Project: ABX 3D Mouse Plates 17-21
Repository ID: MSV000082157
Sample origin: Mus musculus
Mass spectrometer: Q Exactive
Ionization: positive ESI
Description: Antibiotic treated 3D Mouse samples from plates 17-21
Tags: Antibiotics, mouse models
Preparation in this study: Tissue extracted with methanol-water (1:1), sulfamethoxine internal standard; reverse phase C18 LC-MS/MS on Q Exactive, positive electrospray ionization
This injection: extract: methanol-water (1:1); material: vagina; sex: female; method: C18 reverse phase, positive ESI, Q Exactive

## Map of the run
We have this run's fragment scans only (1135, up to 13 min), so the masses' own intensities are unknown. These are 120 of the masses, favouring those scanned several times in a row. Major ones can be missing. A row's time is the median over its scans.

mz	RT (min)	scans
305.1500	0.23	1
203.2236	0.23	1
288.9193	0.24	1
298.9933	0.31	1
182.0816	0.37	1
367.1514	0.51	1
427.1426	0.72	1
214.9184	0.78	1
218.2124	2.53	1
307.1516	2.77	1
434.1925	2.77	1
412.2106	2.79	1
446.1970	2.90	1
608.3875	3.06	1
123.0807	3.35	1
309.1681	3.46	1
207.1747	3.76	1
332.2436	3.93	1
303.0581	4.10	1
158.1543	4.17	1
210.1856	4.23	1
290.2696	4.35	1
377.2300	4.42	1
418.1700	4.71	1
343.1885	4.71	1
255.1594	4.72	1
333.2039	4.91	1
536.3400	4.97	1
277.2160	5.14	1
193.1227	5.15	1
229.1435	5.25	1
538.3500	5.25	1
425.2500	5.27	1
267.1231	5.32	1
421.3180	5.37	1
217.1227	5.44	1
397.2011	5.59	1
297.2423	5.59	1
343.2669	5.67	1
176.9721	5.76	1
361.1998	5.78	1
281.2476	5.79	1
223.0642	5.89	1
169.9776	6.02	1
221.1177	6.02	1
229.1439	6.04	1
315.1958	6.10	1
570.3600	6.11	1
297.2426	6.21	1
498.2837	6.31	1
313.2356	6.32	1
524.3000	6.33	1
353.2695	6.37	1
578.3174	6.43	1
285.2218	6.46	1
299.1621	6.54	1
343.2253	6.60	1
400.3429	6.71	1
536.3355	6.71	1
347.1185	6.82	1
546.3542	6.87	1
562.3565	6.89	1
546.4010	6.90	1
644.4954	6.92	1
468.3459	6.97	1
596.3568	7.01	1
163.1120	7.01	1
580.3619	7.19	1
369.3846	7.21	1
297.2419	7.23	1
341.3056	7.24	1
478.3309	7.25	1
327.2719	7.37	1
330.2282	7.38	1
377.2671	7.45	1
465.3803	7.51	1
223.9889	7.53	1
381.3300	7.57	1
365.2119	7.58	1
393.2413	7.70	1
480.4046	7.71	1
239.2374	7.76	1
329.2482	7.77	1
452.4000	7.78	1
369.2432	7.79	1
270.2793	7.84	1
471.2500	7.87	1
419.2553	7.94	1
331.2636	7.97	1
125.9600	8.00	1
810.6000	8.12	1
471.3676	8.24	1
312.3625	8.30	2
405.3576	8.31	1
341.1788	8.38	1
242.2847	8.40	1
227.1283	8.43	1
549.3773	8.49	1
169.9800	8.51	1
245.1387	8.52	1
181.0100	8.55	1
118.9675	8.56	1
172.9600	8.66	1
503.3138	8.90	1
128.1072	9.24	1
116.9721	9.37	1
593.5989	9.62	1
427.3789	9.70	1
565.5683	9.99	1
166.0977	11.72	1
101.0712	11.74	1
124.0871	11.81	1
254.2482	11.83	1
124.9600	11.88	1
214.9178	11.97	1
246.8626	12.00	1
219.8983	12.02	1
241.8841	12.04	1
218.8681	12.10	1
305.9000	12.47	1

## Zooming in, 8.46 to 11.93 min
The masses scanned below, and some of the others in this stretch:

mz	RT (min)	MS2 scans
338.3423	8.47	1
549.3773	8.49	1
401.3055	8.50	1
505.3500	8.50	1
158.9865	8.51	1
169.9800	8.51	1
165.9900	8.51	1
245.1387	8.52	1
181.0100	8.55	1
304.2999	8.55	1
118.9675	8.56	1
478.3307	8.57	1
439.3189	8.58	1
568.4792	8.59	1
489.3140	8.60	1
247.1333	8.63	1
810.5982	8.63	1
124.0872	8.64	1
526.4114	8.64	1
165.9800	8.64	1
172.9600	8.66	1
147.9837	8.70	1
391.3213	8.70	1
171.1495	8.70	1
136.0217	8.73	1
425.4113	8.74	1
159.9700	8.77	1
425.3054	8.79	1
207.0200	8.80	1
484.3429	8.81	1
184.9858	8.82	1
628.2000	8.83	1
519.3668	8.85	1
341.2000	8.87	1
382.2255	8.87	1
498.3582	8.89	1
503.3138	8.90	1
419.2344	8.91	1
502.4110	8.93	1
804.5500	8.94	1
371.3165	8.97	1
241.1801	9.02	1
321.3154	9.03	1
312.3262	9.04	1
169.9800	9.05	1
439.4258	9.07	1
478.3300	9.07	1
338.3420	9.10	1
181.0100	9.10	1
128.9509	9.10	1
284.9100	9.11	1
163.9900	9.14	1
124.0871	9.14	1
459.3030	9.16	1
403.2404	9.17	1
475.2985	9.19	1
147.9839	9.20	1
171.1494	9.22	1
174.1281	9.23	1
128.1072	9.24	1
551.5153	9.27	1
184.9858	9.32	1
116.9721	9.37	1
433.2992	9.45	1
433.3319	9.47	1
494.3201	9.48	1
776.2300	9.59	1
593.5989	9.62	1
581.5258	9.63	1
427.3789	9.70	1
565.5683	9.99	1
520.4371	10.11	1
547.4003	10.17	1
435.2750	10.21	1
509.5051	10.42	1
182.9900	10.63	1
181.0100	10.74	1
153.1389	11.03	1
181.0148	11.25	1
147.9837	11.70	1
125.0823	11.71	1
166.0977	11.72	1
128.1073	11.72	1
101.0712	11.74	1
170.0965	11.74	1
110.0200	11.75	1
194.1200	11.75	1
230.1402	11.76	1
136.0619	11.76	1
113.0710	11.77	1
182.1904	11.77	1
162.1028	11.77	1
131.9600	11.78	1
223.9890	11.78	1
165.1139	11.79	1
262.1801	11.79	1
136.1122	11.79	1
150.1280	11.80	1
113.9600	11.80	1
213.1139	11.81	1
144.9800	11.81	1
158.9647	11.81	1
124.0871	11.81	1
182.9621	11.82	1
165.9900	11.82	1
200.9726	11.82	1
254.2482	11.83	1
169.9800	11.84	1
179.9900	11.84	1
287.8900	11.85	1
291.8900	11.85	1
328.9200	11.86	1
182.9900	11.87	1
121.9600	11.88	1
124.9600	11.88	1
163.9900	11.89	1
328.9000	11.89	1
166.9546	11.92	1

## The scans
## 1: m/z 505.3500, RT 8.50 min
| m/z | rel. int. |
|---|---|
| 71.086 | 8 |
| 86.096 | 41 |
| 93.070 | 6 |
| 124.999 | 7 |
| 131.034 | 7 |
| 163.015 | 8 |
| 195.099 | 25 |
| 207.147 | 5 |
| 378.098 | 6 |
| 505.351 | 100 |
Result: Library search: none. Formula: undetermined. By mass alone: 93.070 C7H9+, 86.096 C5H12N+, 71.086 C5H11+. Often a marker: 86.096 (leucine or isoleucine immonium); isomers are possible.

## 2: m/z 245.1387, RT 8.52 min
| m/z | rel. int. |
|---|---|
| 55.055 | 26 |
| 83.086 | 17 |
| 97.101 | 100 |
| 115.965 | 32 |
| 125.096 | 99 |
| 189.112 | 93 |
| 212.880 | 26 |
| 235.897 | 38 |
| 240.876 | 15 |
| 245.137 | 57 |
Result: Peaks explained: 189.112 C9H17O4+, 125.096 C8H13O+, 97.101 C7H13+. Composition C12H21O5+; not identified further.

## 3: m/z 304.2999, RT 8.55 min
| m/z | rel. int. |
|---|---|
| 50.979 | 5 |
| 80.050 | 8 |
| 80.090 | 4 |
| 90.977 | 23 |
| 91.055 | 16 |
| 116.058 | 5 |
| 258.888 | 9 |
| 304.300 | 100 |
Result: Tentative composition C21H38N+. This scan alone may not settle the call.

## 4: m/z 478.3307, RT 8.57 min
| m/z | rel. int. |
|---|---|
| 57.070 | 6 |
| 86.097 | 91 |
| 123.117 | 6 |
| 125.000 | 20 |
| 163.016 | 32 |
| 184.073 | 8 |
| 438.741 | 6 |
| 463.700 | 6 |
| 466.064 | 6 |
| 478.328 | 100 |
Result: Composition C24H49NO6P+; not identified further.

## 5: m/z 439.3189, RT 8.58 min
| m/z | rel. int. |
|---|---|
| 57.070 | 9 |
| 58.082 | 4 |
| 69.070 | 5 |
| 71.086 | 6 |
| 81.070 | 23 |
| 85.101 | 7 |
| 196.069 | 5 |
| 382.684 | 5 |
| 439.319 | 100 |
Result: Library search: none. Formula: undetermined. By mass alone: 85.101 C6H13+, 81.070 C6H9+, 71.086 C5H11+, 69.070 C5H9+, 57.070 C4H9+.

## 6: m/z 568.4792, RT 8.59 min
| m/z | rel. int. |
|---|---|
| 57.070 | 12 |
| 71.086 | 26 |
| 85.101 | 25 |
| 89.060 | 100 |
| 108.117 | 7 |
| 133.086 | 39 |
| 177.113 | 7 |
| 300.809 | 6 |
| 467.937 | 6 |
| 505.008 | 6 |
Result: [M+NH4]+ of C30H62O8; a weak lead is CCCCCCCCCCCCCCCCOCCOCCOCCOCCOCCOCCOCCO or something close to it.

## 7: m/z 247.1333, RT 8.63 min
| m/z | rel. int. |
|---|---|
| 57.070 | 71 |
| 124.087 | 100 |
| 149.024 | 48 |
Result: Tentative composition C15H19O3+.

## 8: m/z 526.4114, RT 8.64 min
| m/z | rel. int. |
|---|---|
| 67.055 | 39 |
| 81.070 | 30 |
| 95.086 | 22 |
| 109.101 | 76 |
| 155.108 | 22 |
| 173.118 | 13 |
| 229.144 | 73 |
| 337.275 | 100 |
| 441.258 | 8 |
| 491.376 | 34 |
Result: Ion C30H56NO6+, likely [M+NH4]+ of C30H52O6; structure open.

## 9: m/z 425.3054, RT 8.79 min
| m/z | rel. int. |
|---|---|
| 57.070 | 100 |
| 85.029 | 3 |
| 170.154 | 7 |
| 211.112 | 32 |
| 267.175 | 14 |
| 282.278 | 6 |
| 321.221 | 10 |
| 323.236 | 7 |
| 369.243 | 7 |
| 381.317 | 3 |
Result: Assigned ions: 321.221 C23H29O+, 267.175 C19H23O+, 211.112 C15H15O+, 57.070 C4H9+. Tentative composition C28H41O3+.

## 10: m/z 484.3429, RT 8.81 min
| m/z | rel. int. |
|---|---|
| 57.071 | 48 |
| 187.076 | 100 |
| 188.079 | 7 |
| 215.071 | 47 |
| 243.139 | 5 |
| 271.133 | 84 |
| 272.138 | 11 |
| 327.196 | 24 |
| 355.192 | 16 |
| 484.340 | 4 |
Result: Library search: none. Candidate ion formulas, none certain: C30H46NO4+ 0.89. The first would be C30H45NO4 as [M+H]+. If C30H46NO4+: assigned ions: 355.192 C22H27O4+, 327.196 C21H27O3+, 271.133 C17H19O3+, 215.071 C13H11O3+, 187.076 C12H11O2+, 57.071 C4H9+.

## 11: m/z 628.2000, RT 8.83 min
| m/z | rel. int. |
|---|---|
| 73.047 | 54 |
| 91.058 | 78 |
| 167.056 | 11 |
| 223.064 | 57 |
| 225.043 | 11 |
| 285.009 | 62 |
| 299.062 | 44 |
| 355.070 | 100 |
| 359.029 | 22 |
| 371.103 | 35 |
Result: Likely siloxane background ion.

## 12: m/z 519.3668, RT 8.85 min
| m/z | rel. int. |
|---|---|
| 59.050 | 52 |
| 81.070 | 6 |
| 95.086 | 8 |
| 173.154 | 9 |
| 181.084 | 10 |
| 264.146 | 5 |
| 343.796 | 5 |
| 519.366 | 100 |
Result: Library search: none. Formula: undetermined. By mass alone: 173.154 C10H21O2+, 95.086 C7H11+, 81.070 C6H9+, 59.050 C3H7O+.

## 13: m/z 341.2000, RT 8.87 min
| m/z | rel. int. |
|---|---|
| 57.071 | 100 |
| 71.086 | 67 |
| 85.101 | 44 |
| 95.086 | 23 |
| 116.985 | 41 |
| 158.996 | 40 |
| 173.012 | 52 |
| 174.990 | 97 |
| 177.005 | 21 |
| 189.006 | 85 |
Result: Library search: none. Formula: undetermined. By mass alone: 95.086 C7H11+, 85.101 C6H13+, 71.086 C5H11+, 57.071 C4H9+.

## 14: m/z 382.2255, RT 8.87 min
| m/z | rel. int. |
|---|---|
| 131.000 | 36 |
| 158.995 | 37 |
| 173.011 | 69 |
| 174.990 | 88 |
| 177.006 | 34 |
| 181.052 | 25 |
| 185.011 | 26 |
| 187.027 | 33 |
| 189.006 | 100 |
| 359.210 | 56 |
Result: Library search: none. Formula: undetermined.

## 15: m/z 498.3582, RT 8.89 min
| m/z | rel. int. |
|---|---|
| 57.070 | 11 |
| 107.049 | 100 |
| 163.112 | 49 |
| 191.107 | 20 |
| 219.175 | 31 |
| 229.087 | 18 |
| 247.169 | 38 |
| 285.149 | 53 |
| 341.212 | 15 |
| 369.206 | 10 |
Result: Ion C31H48NO4+, likely [M+NH4]+ of C31H44O4; structure open.

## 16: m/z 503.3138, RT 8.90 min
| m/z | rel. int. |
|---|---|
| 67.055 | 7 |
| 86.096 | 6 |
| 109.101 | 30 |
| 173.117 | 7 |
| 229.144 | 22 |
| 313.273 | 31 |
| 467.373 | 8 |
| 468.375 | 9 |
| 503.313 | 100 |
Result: Elutes with scan 15, and together they fit one molecule, C31H44O4, as [M+NH4]+ there and [M+Na]+ here. From this scan alone: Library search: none. Formula: undetermined. By mass alone: 109.101 C8H13+, 86.096 C5H12N+, 67.055 C5H7+. Often a marker: 86.096 (leucine or isoleucine immonium); isomers are possible.

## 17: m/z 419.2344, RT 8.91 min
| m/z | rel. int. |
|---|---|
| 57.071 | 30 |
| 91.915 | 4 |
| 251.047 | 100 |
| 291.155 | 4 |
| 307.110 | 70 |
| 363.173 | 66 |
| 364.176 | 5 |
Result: [M+H]+ of C24H35O4P; a weak lead is CC(C)(C)c1ccc(OP(=O)(O)Oc2ccccc2C(C)(C)C)c(C(C)(C)C)c1 or something close to it.
Ranked candidates for C24H35O4P [M+H]+: CC(C)(C)c1ccc(OP(=O)(O)Oc2ccccc2C(C)(C)C)c(C(C)(C)C)c1, p=22% | CC(C)(C)c1ccc(OP(=O)(O)Oc2ccc(C(C)(C)C)cc2C(C)(C)C)cc1 (in silico), p=5% | none of these, p=73%

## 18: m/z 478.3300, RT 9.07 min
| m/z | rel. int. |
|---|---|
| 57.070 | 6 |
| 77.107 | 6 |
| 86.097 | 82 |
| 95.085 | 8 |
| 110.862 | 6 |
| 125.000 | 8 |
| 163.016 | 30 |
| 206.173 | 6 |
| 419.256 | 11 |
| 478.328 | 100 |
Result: Peaks explained: 163.016 C5H8O4P+, 86.097 C5H12N+. Tentatively the lipid LPC 16:0 (C24H50NO7P, [M+H-H2O]+).

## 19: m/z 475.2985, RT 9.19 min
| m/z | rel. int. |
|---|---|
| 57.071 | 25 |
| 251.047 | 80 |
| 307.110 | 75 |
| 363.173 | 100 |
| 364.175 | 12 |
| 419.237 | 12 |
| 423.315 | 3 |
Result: Assigned product ions: 363.173 C20H28O4P+, 307.110 C16H20O4P+, 251.047 C12H12O4P+, 57.071 C4H9+. [M+H]+ of C28H43O4P; best candidate, uncertain: bis(2,4-ditert-butylphenyl) hydrogen phosphate, CC(C)(C)c1ccc(OP(=O)(O)Oc2ccc(C(C)(C)C)cc2C(C)(C)C)c(C(C)(C)C)c1.
Ranked candidates for C28H43O4P [M+H]+: bis(2,4-ditert-butylphenyl) hydrogen phosphate, CC(C)(C)c1ccc(OP(=O)(O)Oc2ccc(C(C)(C)C)cc2C(C)(C)C)c(C(C)(C)C)c1, p=58% | none of these, p=42%

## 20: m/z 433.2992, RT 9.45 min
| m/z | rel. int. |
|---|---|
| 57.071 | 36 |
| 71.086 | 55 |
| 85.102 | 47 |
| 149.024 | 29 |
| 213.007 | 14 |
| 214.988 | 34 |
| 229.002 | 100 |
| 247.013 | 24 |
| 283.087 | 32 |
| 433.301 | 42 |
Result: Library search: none. Formula: undetermined. By mass alone: 85.102 C6H13+, 71.086 C5H11+, 57.071 C4H9+.

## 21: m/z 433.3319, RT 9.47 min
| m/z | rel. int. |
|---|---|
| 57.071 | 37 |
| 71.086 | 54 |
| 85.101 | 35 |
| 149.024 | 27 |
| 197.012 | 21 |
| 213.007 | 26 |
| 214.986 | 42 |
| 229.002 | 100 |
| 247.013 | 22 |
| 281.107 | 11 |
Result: Composition C27H45O4+; not identified further. Much of the strong signal is not assigned to this ion.

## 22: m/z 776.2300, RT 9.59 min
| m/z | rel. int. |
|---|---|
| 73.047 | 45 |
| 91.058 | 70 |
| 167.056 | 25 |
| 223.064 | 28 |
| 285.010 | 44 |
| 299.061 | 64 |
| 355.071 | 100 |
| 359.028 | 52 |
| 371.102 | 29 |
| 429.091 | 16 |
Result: Likely siloxane background ion.

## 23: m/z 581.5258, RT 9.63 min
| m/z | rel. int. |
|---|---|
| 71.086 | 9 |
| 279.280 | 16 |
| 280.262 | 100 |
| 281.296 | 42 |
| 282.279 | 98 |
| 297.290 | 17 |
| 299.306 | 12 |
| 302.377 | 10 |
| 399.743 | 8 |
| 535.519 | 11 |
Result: Tentative composition C35H69N2O4+.

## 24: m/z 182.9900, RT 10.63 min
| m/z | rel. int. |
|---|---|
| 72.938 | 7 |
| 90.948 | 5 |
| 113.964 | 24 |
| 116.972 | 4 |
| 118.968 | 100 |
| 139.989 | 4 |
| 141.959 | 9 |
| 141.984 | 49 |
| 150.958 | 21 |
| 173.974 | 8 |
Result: Likely inorganic or metal-containing ion.

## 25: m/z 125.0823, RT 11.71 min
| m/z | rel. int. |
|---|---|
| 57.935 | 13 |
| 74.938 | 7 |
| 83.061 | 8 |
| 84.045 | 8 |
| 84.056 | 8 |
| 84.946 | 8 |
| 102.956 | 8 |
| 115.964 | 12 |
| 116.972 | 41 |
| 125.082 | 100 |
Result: Tentative composition C5H9N4+.

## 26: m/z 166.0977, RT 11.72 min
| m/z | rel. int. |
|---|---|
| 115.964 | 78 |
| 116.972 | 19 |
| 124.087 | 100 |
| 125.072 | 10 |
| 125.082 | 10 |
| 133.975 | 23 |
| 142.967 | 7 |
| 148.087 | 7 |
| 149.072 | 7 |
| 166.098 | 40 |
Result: Composition C8H12N3O+; not identified further. This scan alone may not settle the call.

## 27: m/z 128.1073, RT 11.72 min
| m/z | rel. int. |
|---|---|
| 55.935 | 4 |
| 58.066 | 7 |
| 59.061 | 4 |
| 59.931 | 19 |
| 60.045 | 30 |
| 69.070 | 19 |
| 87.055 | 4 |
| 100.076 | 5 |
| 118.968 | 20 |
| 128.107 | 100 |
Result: Ion C7H14NO+, likely [M+H]+ of C7H13NO; structure open. This scan alone may not settle the call.
Ranked candidates: N-cyclopentylacetamide, CC(=O)NC1CCCC1 as [M+H]+, p=6% | N-[(E)-pent-3-en-2-yl]acetamide, CC=CC(C)NC(C)=O as [M+H]+, p=3% | N-[(2S,3S)-3-hydroxypentan-2-yl]acetamide, CCC(O)C(C)NC(C)=O as [M+H-H2O]+, p=3% | none of these, p=88%

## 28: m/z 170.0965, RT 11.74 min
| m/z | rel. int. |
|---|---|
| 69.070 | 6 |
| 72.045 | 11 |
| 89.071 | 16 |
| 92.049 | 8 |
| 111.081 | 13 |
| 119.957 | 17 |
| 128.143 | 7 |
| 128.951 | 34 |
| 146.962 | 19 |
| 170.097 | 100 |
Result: Composition C12H12N+; not identified further.

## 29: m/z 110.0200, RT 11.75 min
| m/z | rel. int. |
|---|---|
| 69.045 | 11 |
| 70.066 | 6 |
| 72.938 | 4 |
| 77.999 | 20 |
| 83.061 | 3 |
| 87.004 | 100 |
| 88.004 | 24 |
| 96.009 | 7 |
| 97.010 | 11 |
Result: Likely inorganic or metal-containing ion. This scan alone may not settle the call.

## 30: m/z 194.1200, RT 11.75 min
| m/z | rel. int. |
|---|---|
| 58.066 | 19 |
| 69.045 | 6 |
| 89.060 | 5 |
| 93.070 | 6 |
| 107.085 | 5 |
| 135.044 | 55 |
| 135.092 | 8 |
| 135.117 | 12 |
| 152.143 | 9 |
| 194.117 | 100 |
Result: Fragment formulas: 135.117 C10H15+, 135.044 C8H7O2+, 107.085 C8H11+, 93.070 C7H9+, 58.066 C3H8N+. Tentative composition C11H16NO2+.

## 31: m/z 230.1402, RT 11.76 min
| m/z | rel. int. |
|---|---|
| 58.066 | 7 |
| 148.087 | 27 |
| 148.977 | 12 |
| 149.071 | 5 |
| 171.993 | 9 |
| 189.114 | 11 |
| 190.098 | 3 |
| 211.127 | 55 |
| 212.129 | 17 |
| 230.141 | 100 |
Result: Fragments: 189.114 C10H13N4+, 148.087 C8H10N3+, 58.066 C3H8N+. Tentative composition C12H16N5+.

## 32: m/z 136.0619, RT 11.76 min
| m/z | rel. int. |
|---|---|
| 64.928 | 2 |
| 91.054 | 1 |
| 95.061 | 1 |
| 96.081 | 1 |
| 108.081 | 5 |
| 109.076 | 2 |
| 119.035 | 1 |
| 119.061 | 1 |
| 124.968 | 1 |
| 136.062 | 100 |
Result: Composition C5H6N5+; not identified further.

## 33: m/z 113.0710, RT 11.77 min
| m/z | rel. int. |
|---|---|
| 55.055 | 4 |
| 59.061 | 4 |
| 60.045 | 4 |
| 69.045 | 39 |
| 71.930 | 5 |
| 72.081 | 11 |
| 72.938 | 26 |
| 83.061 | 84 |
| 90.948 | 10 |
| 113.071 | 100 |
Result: Ion C5H9N2O+, likely [M+H]+ of C5H8N2O; structure open.

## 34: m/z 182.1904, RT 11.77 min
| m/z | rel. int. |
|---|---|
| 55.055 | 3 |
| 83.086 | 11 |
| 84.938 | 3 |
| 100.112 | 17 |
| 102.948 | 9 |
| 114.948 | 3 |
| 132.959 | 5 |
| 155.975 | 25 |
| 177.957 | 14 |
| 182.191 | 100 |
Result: Fragment formulas: 100.112 C6H14N+, 83.086 C6H11+. Composition C12H24N+; not identified further.

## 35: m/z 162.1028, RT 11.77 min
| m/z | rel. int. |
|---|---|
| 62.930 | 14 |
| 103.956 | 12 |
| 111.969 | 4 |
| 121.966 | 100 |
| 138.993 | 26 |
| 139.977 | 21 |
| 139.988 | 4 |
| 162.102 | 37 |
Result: Likely inorganic or metal-containing ion. This scan alone may not settle the call.

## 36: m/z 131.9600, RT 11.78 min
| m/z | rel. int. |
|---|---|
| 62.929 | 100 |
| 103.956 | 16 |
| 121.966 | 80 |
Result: Likely inorganic or metal-containing ion.

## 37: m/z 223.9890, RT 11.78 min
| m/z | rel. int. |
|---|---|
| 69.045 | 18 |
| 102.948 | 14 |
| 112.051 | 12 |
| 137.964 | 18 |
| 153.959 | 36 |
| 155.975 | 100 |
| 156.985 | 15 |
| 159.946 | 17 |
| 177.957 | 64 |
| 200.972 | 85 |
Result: Likely inorganic or metal-containing ion.

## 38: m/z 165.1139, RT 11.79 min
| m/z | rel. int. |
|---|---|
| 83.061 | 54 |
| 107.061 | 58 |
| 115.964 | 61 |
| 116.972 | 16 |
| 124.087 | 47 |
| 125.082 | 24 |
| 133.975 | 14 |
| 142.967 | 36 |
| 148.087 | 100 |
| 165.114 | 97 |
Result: Tentative composition C8H13N4+.

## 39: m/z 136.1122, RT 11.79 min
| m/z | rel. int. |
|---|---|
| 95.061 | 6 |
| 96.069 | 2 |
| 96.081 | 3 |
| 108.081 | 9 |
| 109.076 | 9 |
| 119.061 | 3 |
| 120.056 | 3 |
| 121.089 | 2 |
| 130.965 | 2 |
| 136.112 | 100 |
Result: Composition C9H14N+; not identified further.

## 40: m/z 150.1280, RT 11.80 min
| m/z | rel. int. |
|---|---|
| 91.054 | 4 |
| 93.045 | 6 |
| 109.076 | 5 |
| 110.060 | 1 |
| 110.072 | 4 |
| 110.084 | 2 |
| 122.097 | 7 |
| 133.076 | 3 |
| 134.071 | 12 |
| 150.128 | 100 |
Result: Peaks explained: 122.097 C8H12N+, 91.054 C7H7+. Composition C10H16N+; not identified further.

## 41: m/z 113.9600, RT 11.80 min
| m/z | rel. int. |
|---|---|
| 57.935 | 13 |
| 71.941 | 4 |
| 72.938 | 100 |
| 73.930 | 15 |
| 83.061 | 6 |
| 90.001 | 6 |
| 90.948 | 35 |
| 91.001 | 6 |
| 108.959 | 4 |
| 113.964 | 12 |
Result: Likely inorganic or metal-containing ion.

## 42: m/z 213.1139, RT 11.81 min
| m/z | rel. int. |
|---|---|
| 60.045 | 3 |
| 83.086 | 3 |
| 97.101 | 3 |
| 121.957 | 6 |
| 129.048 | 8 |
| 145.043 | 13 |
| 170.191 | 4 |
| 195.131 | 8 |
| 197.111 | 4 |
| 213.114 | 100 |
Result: Tentative composition C12H13N4+. This ion alone may not settle the call.

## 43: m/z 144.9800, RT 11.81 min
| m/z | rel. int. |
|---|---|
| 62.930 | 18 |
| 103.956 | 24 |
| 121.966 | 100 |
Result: Likely inorganic or metal-containing ion. This scan alone may not settle the call.

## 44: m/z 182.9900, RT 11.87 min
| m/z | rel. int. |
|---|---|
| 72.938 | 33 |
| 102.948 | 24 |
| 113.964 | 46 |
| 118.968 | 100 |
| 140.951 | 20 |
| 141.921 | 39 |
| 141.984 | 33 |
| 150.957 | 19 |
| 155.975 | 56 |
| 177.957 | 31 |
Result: Likely inorganic or metal-containing ion.

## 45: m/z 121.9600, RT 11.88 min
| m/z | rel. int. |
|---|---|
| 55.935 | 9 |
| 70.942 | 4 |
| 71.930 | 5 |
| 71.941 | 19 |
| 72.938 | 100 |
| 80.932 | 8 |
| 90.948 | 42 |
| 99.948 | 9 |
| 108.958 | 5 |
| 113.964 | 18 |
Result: Likely inorganic or metal-containing ion.

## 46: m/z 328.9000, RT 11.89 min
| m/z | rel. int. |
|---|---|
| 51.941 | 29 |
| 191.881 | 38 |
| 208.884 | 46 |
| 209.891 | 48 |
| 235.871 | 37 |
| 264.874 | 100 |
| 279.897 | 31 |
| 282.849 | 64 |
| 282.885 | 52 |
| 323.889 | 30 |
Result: Likely inorganic or metal-containing ion.

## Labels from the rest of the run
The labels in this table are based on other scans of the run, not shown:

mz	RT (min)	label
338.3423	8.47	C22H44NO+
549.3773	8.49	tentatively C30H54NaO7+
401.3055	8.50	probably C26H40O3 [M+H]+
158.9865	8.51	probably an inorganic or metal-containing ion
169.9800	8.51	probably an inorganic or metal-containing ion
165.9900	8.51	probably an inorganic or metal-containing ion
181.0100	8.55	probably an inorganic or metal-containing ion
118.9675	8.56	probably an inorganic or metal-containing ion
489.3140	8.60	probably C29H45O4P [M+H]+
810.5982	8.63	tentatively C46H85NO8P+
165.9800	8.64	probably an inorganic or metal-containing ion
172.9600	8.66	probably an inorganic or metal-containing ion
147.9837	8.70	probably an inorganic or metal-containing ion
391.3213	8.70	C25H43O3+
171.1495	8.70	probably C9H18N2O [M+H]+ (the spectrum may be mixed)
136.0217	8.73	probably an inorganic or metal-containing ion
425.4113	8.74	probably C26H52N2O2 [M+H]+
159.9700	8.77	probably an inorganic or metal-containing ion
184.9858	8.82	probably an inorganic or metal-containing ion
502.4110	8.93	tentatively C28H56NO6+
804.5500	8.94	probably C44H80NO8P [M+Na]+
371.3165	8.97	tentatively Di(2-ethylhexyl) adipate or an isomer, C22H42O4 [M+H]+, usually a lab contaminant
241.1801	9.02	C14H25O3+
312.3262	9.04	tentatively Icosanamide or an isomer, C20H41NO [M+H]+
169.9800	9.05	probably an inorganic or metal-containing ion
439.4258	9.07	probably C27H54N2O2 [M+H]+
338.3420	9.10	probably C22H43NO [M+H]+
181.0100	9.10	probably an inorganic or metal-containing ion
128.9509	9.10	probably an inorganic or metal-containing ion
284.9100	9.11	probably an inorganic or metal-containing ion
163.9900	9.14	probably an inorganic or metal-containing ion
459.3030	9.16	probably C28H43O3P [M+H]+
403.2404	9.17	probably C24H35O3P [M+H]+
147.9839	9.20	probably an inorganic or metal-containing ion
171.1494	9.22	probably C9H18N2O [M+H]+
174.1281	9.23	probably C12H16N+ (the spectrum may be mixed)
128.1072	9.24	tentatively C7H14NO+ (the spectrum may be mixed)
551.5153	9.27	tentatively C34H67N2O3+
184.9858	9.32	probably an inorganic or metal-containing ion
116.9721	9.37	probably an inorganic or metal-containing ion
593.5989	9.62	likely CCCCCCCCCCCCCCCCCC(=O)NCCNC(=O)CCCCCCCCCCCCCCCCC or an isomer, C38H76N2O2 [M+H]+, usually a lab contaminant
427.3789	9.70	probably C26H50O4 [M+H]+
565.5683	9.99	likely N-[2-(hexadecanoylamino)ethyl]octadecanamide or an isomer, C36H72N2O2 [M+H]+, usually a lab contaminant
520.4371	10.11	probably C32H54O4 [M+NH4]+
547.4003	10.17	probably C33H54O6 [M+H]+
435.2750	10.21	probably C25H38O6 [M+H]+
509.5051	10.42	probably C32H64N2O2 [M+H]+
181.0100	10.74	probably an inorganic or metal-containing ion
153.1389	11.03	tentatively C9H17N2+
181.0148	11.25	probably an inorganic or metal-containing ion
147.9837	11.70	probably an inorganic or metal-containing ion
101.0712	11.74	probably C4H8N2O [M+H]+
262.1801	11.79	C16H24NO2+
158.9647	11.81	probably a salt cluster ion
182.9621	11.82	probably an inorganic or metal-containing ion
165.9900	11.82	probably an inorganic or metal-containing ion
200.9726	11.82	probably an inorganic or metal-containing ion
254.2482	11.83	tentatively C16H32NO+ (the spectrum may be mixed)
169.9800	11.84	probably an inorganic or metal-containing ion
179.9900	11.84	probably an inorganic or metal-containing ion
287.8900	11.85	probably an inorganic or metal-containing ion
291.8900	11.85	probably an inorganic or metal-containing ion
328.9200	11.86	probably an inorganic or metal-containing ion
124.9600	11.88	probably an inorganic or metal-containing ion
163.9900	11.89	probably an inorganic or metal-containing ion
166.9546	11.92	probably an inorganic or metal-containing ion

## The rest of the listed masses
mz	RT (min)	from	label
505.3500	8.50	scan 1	unassigned
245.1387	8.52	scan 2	C12H21O5+
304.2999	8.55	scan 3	tentatively C21H38N+
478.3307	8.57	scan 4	C24H49NO6P+
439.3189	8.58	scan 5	unassigned
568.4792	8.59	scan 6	tentatively CCCCCCCCCCCCCCCCOCCOCCOCCOCCOCCOCCOCCO or an isomer, C30H62O8 [M+NH4]+, usually a lab contaminant
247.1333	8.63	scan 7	tentatively C15H19O3+
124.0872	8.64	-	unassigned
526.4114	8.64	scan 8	probably C30H52O6 [M+NH4]+
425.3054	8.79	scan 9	tentatively C28H41O3+
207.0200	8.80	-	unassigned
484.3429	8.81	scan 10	unassigned
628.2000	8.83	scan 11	probably a siloxane background ion
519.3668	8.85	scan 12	unassigned
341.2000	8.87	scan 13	unassigned
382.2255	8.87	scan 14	unassigned
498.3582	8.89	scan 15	probably C31H44O4 [M+NH4]+
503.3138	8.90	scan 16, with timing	probably [M+Na]+ of the molecule that gives 498.3582 (C31H44O4)
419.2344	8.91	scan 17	tentatively CC(C)(C)c1ccc(OP(=O)(O)Oc2ccccc2C(C)(C)C)c(C(C)(C)C)c1 or an isomer, C24H35O4P [M+H]+, usually a lab contaminant
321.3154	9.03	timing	probably [M+H-NH3]+ of the molecule that gives 338.3420 (C22H43NO)
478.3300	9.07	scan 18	tentatively LPC 16:0, C24H50NO7P [M+H-H2O]+
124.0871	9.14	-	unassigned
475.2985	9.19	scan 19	tentatively bis(2,4-ditert-butylphenyl) hydrogen phosphate, C28H43O4P [M+H]+, usually a lab contaminant
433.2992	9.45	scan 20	unassigned
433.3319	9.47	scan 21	probably C27H45O4+ (the spectrum may be mixed)
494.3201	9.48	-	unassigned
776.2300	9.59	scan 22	probably a siloxane background ion
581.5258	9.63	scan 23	tentatively C35H69N2O4+
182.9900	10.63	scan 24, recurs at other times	probably an inorganic or metal-containing ion (perhaps background, or a peak's tail)
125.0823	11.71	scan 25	tentatively C5H9N4+
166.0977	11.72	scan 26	probably C8H12N3O+
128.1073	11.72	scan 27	probably C7H13NO [M+H]+
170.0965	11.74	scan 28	probably C12H12N+
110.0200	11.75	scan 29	probably an inorganic or metal-containing ion
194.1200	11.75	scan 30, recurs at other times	tentatively C11H16NO2+ (perhaps background, or a peak's tail)
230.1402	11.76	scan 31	tentatively C12H16N5+
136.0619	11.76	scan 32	probably C5H6N5+
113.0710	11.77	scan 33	probably C5H8N2O [M+H]+
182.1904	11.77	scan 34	probably C12H24N+
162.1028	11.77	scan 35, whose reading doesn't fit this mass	unassigned
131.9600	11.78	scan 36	probably an inorganic or metal-containing ion
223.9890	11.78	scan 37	probably an inorganic or metal-containing ion
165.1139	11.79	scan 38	tentatively C8H13N4+
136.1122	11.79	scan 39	probably C9H14N+
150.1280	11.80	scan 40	probably C10H16N+
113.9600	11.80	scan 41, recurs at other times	probably an inorganic or metal-containing ion (perhaps background, or a peak's tail)
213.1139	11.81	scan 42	tentatively C12H13N4+
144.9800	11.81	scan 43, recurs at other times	probably an inorganic or metal-containing ion (perhaps background, or a peak's tail)
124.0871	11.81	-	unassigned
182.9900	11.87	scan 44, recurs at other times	probably an inorganic or metal-containing ion (perhaps background, or a peak's tail)
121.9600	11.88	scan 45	probably an inorganic or metal-containing ion
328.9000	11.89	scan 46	probably an inorganic or metal-containing ion

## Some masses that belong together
- At 8.89 min, 2 masses probably come from one molecule, C31H44O4: 498.3582 [M+NH4]+ and 503.3138 [M+Na]+.
- At 9.10 min, 2 masses probably come from one molecule, C22H43NO: 338.3420 [M+H]+ and 321.3154 [M+H-NH3]+.